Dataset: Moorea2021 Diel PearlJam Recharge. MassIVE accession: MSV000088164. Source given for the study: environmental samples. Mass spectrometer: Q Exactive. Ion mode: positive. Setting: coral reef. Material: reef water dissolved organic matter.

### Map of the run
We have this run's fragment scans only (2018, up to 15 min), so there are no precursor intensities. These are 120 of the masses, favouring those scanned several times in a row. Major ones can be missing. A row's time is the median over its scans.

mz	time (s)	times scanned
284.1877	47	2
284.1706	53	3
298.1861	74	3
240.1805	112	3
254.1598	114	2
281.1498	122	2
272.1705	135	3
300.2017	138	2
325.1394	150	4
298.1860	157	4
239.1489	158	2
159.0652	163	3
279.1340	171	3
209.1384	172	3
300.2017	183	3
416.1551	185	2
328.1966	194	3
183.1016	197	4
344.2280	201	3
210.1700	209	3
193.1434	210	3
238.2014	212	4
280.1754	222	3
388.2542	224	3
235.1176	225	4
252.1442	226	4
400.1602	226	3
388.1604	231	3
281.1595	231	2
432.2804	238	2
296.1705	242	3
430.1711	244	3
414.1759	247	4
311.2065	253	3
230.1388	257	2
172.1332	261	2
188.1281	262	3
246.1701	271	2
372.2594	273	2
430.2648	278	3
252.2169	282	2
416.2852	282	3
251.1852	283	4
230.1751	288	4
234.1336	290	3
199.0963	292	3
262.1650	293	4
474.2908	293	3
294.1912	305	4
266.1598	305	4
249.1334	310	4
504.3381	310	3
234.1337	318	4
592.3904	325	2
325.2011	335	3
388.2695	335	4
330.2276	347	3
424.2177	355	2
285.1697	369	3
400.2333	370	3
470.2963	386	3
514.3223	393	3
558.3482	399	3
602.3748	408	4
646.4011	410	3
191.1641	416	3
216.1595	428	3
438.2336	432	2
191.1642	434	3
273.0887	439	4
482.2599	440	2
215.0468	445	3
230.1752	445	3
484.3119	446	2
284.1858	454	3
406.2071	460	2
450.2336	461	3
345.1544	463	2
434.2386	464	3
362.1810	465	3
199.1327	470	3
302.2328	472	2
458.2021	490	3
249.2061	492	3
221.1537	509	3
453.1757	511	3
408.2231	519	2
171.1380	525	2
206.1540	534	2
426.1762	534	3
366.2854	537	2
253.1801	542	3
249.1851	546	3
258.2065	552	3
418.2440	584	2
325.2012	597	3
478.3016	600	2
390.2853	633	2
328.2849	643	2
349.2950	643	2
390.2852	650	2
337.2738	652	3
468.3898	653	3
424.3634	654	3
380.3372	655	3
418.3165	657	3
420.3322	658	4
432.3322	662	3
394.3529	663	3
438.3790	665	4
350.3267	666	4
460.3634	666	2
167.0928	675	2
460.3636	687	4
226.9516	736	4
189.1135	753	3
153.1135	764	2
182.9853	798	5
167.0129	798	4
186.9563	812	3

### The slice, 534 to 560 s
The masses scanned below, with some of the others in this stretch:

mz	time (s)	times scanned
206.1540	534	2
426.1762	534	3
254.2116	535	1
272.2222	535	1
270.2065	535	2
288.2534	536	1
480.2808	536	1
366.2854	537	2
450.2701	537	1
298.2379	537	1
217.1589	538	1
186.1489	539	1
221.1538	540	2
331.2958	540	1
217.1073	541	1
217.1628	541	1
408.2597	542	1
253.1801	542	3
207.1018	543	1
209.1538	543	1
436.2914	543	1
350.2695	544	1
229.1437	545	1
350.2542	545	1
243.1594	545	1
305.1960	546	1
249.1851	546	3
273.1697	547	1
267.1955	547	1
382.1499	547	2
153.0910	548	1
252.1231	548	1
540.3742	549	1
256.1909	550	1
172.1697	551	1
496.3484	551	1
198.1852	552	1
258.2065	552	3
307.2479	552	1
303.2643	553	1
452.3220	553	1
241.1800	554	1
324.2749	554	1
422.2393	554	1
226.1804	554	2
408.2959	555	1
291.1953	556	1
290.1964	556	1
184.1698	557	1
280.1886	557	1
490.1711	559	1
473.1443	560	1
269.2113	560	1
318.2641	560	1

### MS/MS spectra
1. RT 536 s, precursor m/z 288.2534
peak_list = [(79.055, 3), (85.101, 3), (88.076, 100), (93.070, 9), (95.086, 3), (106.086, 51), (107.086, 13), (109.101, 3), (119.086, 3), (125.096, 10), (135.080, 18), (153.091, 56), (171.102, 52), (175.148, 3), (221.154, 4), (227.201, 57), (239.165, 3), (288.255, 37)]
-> Likely Lauryl diethanolamide, CCCCCCCCCCCC(=O)N(CCO)CCO or a close isomer (C16H33NO3, [M+H]+).
Peaks: 88.076 C4H10NO+ | 93.070 C7H9+ | 106.086 C4H12NO2+ loss of C12H22O | 107.086 C8H11+ | 125.096 C8H13O+ | 135.080 C9H11O+ | 153.091 C9H13O2+ | 227.201 C14H27O2+ loss of C2H7NO | 288.255 precursor

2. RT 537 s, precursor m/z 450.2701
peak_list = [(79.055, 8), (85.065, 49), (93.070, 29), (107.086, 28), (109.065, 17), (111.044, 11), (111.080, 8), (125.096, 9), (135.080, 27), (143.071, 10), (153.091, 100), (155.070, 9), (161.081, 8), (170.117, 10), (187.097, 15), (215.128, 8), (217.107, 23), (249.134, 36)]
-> Likely formula C21H36O9 ([M+NH4]+, ion C21H40NO9+).
Peaks: 79.055 C6H7+ | 85.065 C5H9O+ | 93.070 C7H9+ | 107.086 C8H11+ | 109.065 C7H9O+ | 111.044 C6H7O2+ | 111.080 C7H11O+ | 125.096 C8H13O+ | 135.080 C9H11O+ | 143.071 C7H11O3+ | 153.091 C9H13O2+ | 155.070 C8H11O3+ | 161.081 C7H13O4+ | 170.117 C9H16NO2+ | 187.097 C9H15O4+ | 215.128 C11H19O4+ | 217.107 C10H17O5+ | 249.134 C11H21O6+

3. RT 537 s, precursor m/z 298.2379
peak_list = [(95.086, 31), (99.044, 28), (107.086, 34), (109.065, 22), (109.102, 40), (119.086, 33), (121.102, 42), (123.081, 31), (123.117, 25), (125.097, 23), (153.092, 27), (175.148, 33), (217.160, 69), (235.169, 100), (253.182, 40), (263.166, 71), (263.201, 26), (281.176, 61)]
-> Likely formula C17H28O3 ([M+NH4]+, ion C17H32NO3+).
Peaks: 95.086 C7H11+ | 99.044 C5H7O2+ loss of C12H25NO | 107.086 C8H11+ loss of C9H21NO3 | 109.065 C7H9O+ loss of C10H23NO2 | 109.102 C8H13+ loss of C9H19NO3 | 119.086 C9H11+ | 121.102 C9H13+ loss of C8H19NO3 | 123.081 C8H11O+ loss of C9H21NO2 | 123.117 C9H15+ loss of C8H17NO3 | 125.097 C8H13O+ loss of C9H19NO2 | 153.092 C9H13O2+ loss of C8H19NO | 235.169 C15H23O2+ | 263.201 C17H27O2+ loss of H2O + NH3

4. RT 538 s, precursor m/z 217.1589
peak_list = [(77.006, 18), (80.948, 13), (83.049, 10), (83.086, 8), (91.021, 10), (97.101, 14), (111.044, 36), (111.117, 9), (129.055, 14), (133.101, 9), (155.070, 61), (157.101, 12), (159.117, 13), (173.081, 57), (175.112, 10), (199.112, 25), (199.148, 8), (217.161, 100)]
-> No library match. Formula: undetermined. Neutral losses: H2O to 199.148, C3H6 to 175.112. By mass alone: 159.117 C12H15+, 157.101 C12H13+, 133.101 C10H13+, 111.117 C8H15+, 97.101 C7H13+, 83.086 C6H11+, 83.049 C5H7O+.

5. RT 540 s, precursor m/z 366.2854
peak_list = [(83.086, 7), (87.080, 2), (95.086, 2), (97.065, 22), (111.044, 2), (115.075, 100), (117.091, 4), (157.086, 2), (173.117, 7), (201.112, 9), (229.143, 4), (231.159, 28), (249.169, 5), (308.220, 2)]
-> Likely formula C18H36O6 ([M+NH4]+, ion C18H40NO6+).
Peaks: 83.086 C6H11+ | 97.065 C6H9O+ | 115.075 C6H11O2+ | 173.117 C9H17O3+ | 201.112 C10H17O4+ | 249.169 C12H25O5+ loss of C6H15NO

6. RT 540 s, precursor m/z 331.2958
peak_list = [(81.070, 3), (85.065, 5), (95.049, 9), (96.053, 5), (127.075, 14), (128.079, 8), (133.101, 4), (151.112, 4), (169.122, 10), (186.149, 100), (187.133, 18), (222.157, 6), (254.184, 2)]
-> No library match. Tentative formulas, best first: C18H39N2O3+, score 0.34. By mass alone: 127.075 C7H11O2+, 95.049 C6H7O+.

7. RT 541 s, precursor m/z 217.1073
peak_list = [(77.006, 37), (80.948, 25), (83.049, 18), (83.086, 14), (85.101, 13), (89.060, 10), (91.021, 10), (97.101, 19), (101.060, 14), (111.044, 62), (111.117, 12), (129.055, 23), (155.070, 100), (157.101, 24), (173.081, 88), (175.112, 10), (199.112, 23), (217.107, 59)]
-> Tentative composition C10H17O5+.
Peaks: 83.049 C5H7O+ loss of C5H10O4 | 83.086 C6H11+ loss of C4H6O5 | 85.101 C6H13+ loss of C4H4O5 | 89.060 C4H9O2+ loss of C6H8O3 | 97.101 C7H13+ loss of C3H4O5 | 101.060 C5H9O2+ loss of C5H8O3 | 111.044 C6H7O2+ loss of C4H10O3 | 111.117 C8H15+ loss of C2H2O5 | 129.055 C6H9O3+ loss of C4H8O2 | 155.070 C8H11O3+ loss of C2H6O2 | 173.081 C8H13O4+ loss of C2H4O | 217.107 precursor

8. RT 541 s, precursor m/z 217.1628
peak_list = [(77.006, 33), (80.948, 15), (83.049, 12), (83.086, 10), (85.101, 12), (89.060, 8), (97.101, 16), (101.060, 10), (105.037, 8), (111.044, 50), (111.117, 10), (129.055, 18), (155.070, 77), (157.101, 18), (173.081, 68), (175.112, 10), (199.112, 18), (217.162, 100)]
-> Tentative composition C12H25OS+. This spectrum alone may not be enough to confirm it.

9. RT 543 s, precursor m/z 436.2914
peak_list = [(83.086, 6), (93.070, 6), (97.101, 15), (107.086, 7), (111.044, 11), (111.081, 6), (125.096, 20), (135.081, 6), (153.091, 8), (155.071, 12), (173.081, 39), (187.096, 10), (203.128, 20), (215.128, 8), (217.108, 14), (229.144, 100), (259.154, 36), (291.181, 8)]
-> Tentative composition C21H42NO8+. This ion alone may not settle the call.
Peaks: 83.086 C6H11+ | 93.070 C7H9+ | 97.101 C7H13+ | 107.086 C8H11+ | 111.044 C6H7O2+ | 111.081 C7H11O+ | 125.096 C8H13O+ | 135.081 C9H11O+ | 153.091 C9H13O2+ | 155.071 C8H11O3+ | 173.081 C8H13O4+ | 187.096 C9H15O4+ | 203.128 C10H19O4+ | 215.128 C11H19O4+ | 217.108 C10H17O5+ | 229.144 C12H21O4+ | 259.154 C13H23O5+ loss of C8H19NO3 | 291.181 C14H27O6+ loss of C7H15NO2

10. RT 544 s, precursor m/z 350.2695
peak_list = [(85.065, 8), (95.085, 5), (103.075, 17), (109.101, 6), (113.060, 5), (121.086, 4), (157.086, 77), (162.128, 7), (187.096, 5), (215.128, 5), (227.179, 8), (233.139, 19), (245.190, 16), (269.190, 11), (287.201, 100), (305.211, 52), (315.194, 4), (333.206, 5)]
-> Likely formula C21H32O3 ([M+NH4]+, ion C21H36NO3+).
Peaks: 85.065 C5H9O+ | 95.085 C7H11+ | 103.075 C5H11O2+ | 109.101 C8H13+ | 113.060 C6H9O2+ | 121.086 C5H13O3+ | 157.086 C8H13O3+ loss of C13H23N | 162.128 C11H16N+ loss of C10H20O3 | 245.190 C17H25O+ loss of C4H11NO2 | 269.190 C19H25O+ | 287.201 C19H27O2+ | 305.211 C19H29O3+ loss of C2H7N

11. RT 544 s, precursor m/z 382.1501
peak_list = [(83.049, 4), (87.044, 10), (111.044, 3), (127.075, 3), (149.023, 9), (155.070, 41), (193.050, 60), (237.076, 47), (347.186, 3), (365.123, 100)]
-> Likely formula C18H20O8 ([M+NH4]+, ion C18H24NO8+).
Structure candidates for C18H20O8 [M+NH4]+, most likely first: O=C1CCCCC(=O)OCCOC(=O)c2cccc(c2)C(=O)OCCO1, p=0.15 | O=C1CCCCC(=O)OCCOC(=O)c2ccccc2C(=O)OCCO1 (in silico), p=0.05 | O=C1CCCCC(=O)OCCOC(=O)c2ccc(cc2)C(=O)OCCO1 (in silico), p=0.03 | other, p=0.77
Peaks: 83.049 C5H7O+ | 87.044 C4H7O2+ | 149.023 C8H5O3+ | 155.070 C8H11O3+ | 193.050 C10H9O4+ loss of C8H15NO4 | 237.076 C12H13O5+ loss of C6H11NO3 | 365.123 C18H21O8+ loss of NH3

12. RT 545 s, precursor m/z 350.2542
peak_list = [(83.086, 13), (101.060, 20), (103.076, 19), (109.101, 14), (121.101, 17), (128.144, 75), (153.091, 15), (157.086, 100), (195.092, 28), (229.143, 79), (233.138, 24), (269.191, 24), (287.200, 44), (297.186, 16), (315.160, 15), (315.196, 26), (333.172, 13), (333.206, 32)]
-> Tentative composition C17H36NO6+. This scan alone may not settle the call.
Peaks: 83.086 C6H11+ | 101.060 C5H9O2+ | 103.076 C5H11O2+ | 109.101 C8H13+ | 121.101 C9H13+ | 128.144 C8H18N+ | 153.091 C9H13O2+ | 157.086 C8H13O3+ | 233.138 C11H21O5+ loss of C6H15NO

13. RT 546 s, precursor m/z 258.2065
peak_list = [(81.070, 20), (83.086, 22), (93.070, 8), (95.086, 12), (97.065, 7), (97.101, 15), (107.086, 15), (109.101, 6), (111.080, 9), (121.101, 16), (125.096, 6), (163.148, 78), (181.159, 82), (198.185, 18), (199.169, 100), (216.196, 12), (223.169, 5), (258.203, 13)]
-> Ion formula C14H28NO3+; adduct and structure open.
Peaks: 81.070 C6H9+ loss of C8H19NO3 | 83.086 C6H11+ loss of C8H17NO3 | 93.070 C7H9+ | 95.086 C7H11+ loss of C7H17NO3 | 97.065 C6H9O+ loss of C8H19NO2 | 97.101 C7H13+ loss of C7H15NO3 | 107.086 C8H11+ | 109.101 C8H13+ loss of C6H15NO3 | 111.080 C7H11O+ loss of C7H17NO2 | 121.101 C9H13+ | 125.096 C8H13O+ loss of C6H15NO2 | 163.148 C12H19+ | 181.159 C12H21O+ loss of C2H7NO2 | 198.185 C12H24NO+ loss of C2H4O2 | 199.169 C12H23O2+ loss of C2H5NO | 216.196 C12H26NO2+ loss of C2H2O | 223.169 C14H23O2+ loss of H2O + NH3

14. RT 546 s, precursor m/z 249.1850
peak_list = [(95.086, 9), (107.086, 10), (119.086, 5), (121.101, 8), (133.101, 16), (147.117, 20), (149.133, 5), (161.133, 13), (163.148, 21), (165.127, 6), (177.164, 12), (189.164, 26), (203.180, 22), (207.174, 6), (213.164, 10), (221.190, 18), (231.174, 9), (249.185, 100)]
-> Ion formula C16H25O2+; adduct and structure open.
Peaks: 95.086 C7H11+ loss of C9H14O2 | 107.086 C8H11+ loss of C8H14O2 | 119.086 C9H11+ loss of C7H14O2 | 121.101 C9H13+ loss of C7H12O2 | 133.101 C10H13+ loss of C6H12O2 | 147.117 C11H15+ loss of C5H10O2 | 149.133 C11H17+ loss of C5H8O2 | 161.133 C12H17+ loss of C4H8O2 | 163.148 C12H19+ loss of C4H6O2 | 165.127 C11H17O+ loss of C5H8O | 177.164 C13H21+ loss of C3H4O2 | 189.164 C14H21+ loss of C2H4O2 | 203.180 C15H23+ loss of CH2O2 | 207.174 C14H23O+ loss of C2H2O | 213.164 C16H21+ loss of 2 H2O | 221.190 C15H25O+ loss of CO | 231.174 C16H23O+ loss of H2O | 249.185 precursor

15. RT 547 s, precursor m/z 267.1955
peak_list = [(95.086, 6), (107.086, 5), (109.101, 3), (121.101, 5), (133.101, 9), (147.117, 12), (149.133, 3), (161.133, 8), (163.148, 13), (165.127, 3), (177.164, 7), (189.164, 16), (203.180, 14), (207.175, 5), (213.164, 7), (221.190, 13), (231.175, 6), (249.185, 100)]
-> Level 3: related to the [M+H-H2O]+ ion of 12,15-dihydroxy-7-methyl-8-oxabicyclo[11.3.0]hexadeca-2,10-dien-9-one, CC1CCCC=CC2CC(O)CC2C(O)C=CC(=O)O1, with +H4 (+4.0313 Da). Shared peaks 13, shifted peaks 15. Ion formula C16H27O3+. Likely change: four more hydrogens. The formula is firmer than the structure.
Peaks: 95.086 C7H11+ loss of C9H16O3 | 107.086 C8H11+ loss of C8H16O3 | 109.101 C8H13+ loss of C8H14O3 | 121.101 C9H13+ loss of C7H14O3 | 133.101 C10H13+ loss of C6H14O3 | 147.117 C11H15+ loss of C5H12O3 | 149.133 C11H17+ loss of C5H10O3 | 161.133 C12H17+ loss of C4H10O3 | 163.148 C12H19+ loss of C4H8O3 | 177.164 C13H21+ loss of C3H6O3 | 189.164 C14H21+ loss of C2H6O3 | 203.180 C15H23+ loss of CH2O2 + H2O | 207.175 C14H23O+ loss of C2H4O2 | 213.164 C16H21+ loss of 3 H2O | 221.190 C15H25O+ loss of CH2O2 | 231.175 C16H23O+ loss of 2 H2O | 249.185 C16H25O2+ loss of H2O

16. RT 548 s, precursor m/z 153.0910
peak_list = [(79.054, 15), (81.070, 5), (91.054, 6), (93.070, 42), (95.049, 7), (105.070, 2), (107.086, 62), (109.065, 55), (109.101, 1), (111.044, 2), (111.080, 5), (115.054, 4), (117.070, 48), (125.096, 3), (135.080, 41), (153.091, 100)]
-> Ion formula C9H13O2+; adduct and structure open.
Peaks: 79.054 C6H7+ loss of C3H6O2 | 81.070 C6H9+ loss of C3H4O2 | 91.054 C7H7+ loss of C2H6O2 | 93.070 C7H9+ loss of C2H4O2 | 95.049 C6H7O+ loss of C3H6O | 107.086 C8H11+ loss of CH2O2 | 109.065 C7H9O+ loss of C2H4O | 111.080 C7H11O+ loss of C2H2O | 117.070 C9H9+ loss of 2 H2O | 125.096 C8H13O+ loss of CO | 135.080 C9H11O+ loss of H2O | 153.091 precursor

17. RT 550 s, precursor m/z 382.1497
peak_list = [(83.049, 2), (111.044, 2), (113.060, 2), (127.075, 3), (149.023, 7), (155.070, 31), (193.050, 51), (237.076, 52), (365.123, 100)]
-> Likely formula C18H20O8 ([M+NH4]+, ion C18H24NO8+).
Structure candidates for C18H20O8 [M+NH4]+, most likely first: O=C1CCCCC(=O)OCCOC(=O)c2cccc(c2)C(=O)OCCO1, p=0.15 | O=C1CCCCC(=O)OCCOC(=O)c2ccccc2C(=O)OCCO1 (in silico), p=0.05 | O=C1CCCCC(=O)OCCOC(=O)c2ccc(cc2)C(=O)OCCO1 (in silico), p=0.03 | other, p=0.77
Peaks: 149.023 C8H5O3+ | 155.070 C8H11O3+ | 193.050 C10H9O4+ loss of C8H15NO4 | 237.076 C12H13O5+ loss of C6H11NO3 | 365.123 C18H21O8+ loss of NH3

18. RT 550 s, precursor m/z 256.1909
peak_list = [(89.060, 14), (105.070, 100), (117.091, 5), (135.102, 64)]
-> Likely formula C14H22O3 ([M+NH4]+, ion C14H26NO3+).
Structure candidates for C14H22O3 [M+NH4]+, most likely first: CCOCCOCCOC(C)c1ccccc1 (in silico), p=0.15 | other, p=0.85
Peaks: 105.070 C8H9+ | 117.091 C6H13O2+ loss of C8H13NO | 135.102 C6H15O3+ loss of C8H11N

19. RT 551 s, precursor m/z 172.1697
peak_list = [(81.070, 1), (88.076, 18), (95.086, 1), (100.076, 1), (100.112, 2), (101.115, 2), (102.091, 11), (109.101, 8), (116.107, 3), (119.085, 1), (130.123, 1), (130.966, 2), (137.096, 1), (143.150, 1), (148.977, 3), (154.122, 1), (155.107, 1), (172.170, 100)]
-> Likely formula C10H21NO ([M+H]+, ion C10H22NO+).
Structure candidates for C10H21NO [M+H]+, most likely first: Decanamide, CCCCCCCCCC(N)=O, p=0.12 | N,N-Dimethyloctanamide, CCCCCCCC(=O)N(C)C, p=0.07 | other, p=0.81
Peaks: 81.070 C6H9+ | 88.076 C4H10NO+ loss of C6H12 | 95.086 C7H11+ | 100.076 C5H10NO+ loss of C5H12 | 100.112 C6H14N+ loss of C4H8O | 102.091 C5H12NO+ loss of C5H10 | 109.101 C8H13+ | 116.107 C6H14NO+ loss of C4H8 | 130.123 C7H16NO+ loss of C3H6 | 172.170 precursor

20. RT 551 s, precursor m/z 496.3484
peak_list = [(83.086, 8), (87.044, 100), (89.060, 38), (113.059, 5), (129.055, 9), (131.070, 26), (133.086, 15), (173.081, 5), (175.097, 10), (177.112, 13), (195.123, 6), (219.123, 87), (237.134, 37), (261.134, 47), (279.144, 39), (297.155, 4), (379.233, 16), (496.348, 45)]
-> Likely formula C24H46O9 ([M+NH4]+, ion C24H50NO9+).
Peaks: 83.086 C6H11+ | 87.044 C4H7O2+ | 89.060 C4H9O2+ | 113.059 C6H9O2+ | 129.055 C6H9O3+ | 131.070 C6H11O3+ | 133.086 C6H13O3+ | 173.081 C8H13O4+ | 175.097 C8H15O4+ | 177.112 C8H17O4+ | 195.123 C8H19O5+ | 219.123 C10H19O5+ | 237.134 C10H21O6+ | 261.134 C12H21O6+ | 279.144 C12H23O7+ | 297.155 C12H25O8+ loss of C12H25NO | 379.233 C18H35O8+ loss of C6H15NO | 496.348 precursor

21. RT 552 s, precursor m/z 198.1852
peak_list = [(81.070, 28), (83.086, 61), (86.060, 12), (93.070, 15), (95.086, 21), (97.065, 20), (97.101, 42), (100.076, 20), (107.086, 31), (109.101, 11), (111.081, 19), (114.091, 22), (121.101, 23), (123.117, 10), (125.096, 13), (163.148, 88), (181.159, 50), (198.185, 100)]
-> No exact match. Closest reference: 3-hydroxylauric acid, CCCCCCCCCC(O)CC(=O)O ([M+H-H2O]+ 199.1693), shifted by -0.9840 (+HN -O). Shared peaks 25, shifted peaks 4. Ion formula C12H24NO+. Probably O replaced by NH (such as acid to amide); the site is not known.
Peaks: 81.070 C6H9+ loss of C6H15NO | 83.086 C6H11+ loss of C6H13NO | 86.060 C4H8NO+ loss of C8H16 | 93.070 C7H9+ | 95.086 C7H11+ loss of C5H13NO | 97.065 C6H9O+ loss of C6H15N | 97.101 C7H13+ loss of C5H11NO | 100.076 C5H10NO+ loss of C7H14 | 107.086 C8H11+ | 109.101 C8H13+ loss of C4H11NO | 111.081 C7H11O+ loss of C5H13N | 114.091 C6H12NO+ loss of C6H12 | 121.101 C9H13+ | 123.117 C9H15+ loss of C3H9NO | 125.096 C8H13O+ loss of C4H11N | 163.148 C12H19+ loss of H2O + NH3 | 181.159 C12H21O+ loss of NH3 | 198.185 precursor

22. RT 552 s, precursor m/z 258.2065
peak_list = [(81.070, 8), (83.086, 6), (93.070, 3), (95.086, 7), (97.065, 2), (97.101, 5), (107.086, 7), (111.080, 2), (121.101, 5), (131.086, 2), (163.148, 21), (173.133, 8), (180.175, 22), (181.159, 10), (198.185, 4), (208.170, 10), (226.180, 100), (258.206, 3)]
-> Ion formula C14H28NO3+; adduct and structure open.
Peaks: 81.070 C6H9+ loss of C8H19NO3 | 83.086 C6H11+ loss of C8H17NO3 | 95.086 C7H11+ loss of C7H17NO3 | 97.101 C7H13+ loss of C7H15NO3 | 107.086 C8H11+ | 121.101 C9H13+ | 163.148 C12H19+ | 173.133 C13H17+ | 180.175 C12H22N+ loss of C2H6O3 | 181.159 C12H21O+ loss of C2H7NO2 | 208.170 C13H22NO+ | 226.180 C13H24NO2+ loss of CH4O | 258.206 precursor

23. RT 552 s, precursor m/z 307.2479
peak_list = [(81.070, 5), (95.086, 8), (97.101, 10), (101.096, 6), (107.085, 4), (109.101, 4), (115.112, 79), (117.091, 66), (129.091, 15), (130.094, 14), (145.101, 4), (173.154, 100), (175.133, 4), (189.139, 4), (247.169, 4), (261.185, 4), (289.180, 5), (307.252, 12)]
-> Likely formula C16H34O5 ([M+H]+, ion C16H35O5+).
Peaks: 81.070 C6H9+ | 95.086 C7H11+ | 97.101 C7H13+ | 101.096 C6H13O+ | 115.112 C7H15O+ loss of C9H20O4 | 117.091 C6H13O2+ loss of C10H22O3 | 129.091 C7H13O2+ | 173.154 C10H21O2+ loss of C6H14O3 | 175.133 C9H19O3+ loss of C7H16O2 | 307.252 precursor

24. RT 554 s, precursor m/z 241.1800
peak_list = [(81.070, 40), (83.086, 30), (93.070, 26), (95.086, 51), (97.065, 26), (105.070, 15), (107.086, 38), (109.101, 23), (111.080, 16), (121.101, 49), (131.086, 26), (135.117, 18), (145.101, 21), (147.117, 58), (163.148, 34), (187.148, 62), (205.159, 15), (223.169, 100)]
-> Tentatively the lipid FA 14:2;O (C14H24O3, [M+H]+).
Peaks: 81.070 C6H9+ loss of C8H16O3 | 83.086 C6H11+ loss of C8H14O3 | 93.070 C7H9+ loss of C7H16O3 | 95.086 C7H11+ loss of C7H14O3 | 97.065 C6H9O+ loss of C8H16O2 | 105.070 C8H9+ | 107.086 C8H11+ loss of C6H14O3 | 109.101 C8H13+ loss of C6H12O3 | 111.080 C7H11O+ loss of C7H14O2 | 121.101 C9H13+ loss of C5H12O3 | 131.086 C10H11+ | 135.117 C10H15+ loss of C4H10O3 | 145.101 C11H13+ | 147.117 C11H15+ | 163.148 C12H19+ loss of C2H6O3 | 187.148 C14H19+ loss of 3 H2O | 205.159 C14H21O+ loss of 2 H2O | 223.169 C14H23O2+ loss of H2O

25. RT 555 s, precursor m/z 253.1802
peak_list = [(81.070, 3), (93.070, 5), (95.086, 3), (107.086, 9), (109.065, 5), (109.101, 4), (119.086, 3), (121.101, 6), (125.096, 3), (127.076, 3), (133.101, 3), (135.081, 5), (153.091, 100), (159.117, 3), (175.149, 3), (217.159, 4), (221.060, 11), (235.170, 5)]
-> Ion formula C15H25O3+; adduct and structure open.
Peaks: 93.070 C7H9+ loss of C8H16O3 | 107.086 C8H11+ loss of C7H14O3 | 109.065 C7H9O+ loss of C8H16O2 | 109.101 C8H13+ loss of C7H12O3 | 121.101 C9H13+ loss of C6H12O3 | 135.081 C9H11O+ loss of C6H14O2 | 153.091 C9H13O2+ loss of C6H12O | 217.159 C15H21O+ loss of 2 H2O | 235.170 C15H23O2+ loss of H2O

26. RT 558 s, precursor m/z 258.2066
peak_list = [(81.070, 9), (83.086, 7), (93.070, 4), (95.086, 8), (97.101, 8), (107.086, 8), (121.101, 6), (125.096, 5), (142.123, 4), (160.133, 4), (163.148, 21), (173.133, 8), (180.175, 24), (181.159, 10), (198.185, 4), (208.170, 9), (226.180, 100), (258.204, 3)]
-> Appears at about the same time as scan 24, and together they fit one molecule, C14H24O3, as [M+H]+ there and [M+NH4]+ here. The ion is then C14H28NO3+.
Structure candidates for C14H27NO3 [M+H]+, most likely first: COC(=O)CCCCCCCCCCCC(N)=O (in silico), p=0.09 | 14-amino-14-oxotetradecanoic acid, NC(=O)CCCCCCCCCCCCC(=O)O (in silico), p=0.03 | other, p=0.88
Peaks: 81.070 C6H9+ loss of C8H19NO3 | 83.086 C6H11+ loss of C8H17NO3 | 95.086 C7H11+ loss of C7H17NO3 | 97.101 C7H13+ loss of C7H15NO3 | 107.086 C8H11+ | 121.101 C9H13+ | 125.096 C8H13O+ loss of C6H15NO2 | 142.123 C8H16NO+ loss of C6H12O2 | 160.133 C8H18NO2+ loss of C6H10O | 163.148 C12H19+ | 173.133 C13H17+ | 180.175 C12H22N+ loss of C2H6O3 | 181.159 C12H21O+ loss of C2H7NO2 | 208.170 C13H22NO+ | 226.180 C13H24NO2+ loss of CH4O | 258.204 precursor

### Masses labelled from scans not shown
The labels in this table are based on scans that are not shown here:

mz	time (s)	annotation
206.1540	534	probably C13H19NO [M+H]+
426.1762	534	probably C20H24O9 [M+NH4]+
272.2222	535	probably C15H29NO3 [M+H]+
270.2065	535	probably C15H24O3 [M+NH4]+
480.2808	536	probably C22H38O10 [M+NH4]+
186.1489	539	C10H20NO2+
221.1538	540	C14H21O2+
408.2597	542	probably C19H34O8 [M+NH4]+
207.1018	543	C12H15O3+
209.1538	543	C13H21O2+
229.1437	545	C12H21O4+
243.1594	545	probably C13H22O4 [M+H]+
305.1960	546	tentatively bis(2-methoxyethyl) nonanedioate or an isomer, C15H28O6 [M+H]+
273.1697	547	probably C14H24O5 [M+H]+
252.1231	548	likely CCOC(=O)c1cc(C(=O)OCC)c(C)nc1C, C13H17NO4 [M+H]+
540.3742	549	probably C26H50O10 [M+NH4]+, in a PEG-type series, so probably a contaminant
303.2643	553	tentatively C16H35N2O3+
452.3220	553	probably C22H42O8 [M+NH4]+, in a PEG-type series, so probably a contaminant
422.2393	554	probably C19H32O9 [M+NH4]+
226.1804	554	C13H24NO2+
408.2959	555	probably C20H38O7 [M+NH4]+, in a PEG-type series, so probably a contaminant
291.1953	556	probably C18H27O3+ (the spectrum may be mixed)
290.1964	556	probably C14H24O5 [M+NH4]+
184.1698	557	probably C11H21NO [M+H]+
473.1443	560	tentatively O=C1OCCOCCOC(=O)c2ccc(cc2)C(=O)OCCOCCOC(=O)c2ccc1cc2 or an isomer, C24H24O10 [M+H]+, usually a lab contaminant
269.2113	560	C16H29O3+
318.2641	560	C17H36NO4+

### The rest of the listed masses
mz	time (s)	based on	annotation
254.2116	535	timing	probably [M+H-H2O]+ of the molecule that gives 272.2222 (C15H29NO3)
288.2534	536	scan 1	likely Lauryl diethanolamide or an isomer, C16H33NO3 [M+H]+, usually a lab contaminant
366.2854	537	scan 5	probably C18H36O6 [M+NH4]+
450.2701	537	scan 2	probably C21H36O9 [M+NH4]+
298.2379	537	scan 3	probably C17H28O3 [M+NH4]+
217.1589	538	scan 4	unassigned
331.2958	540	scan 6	unassigned
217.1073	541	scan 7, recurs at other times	tentatively C10H17O5+ (perhaps background, or a peak's tail)
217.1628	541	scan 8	tentatively C12H25OS+
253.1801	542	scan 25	C15H25O3+
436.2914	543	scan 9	tentatively C21H42NO8+
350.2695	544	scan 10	probably C21H32O3 [M+NH4]+
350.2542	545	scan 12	tentatively C17H36NO6+
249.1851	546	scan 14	C16H25O2+
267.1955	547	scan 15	C16H27O3+
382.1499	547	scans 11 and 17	probably C18H20O8 [M+NH4]+
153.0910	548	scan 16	C9H13O2+
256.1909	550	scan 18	probably C14H22O3 [M+NH4]+
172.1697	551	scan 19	probably C10H21NO [M+H]+
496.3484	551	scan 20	probably C24H46O9 [M+NH4]+, in a PEG-type series, so probably a contaminant
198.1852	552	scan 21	C12H24NO+
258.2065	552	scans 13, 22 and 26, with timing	probably [M+NH4]+ of the molecule that gives 241.1800 (tentatively FA 14:2;O)
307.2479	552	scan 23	probably C16H34O5 [M+H]+
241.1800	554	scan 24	tentatively FA 14:2;O, C14H24O3 [M+H]+
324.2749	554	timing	probably [M+NH4]+ of the molecule that gives 307.2479 (C16H34O5)
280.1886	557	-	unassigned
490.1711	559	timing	probably [M+NH4]+ of the molecule that gives 473.1443 (C24H24O10), usually a lab contaminant

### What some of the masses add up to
- At 535 s, 2 masses probably come from one molecule, C15H29NO3: 272.2222 [M+H]+ and 254.2116 [M+H-H2O]+.
- At 552 s, 2 masses probably come from one molecule, C16H34O5: 307.2479 [M+H]+ and 324.2749 [M+NH4]+.
- At 554 s, 2 masses probably come from one molecule, tentatively FA 14:2;O (C14H24O3): 241.1800 [M+H]+ and 258.2065 [M+NH4]+.
- At 560 s, 2 masses probably come from one molecule, tentatively O=C1OCCOCCOC(=O)c2ccc(cc2)C(=O)OCCOCCOC(=O)c2ccc1cc2 or an isomer (C24H24O10), usually a lab contaminant: 473.1443 [M+H]+ and 490.1711 [M+NH4]+.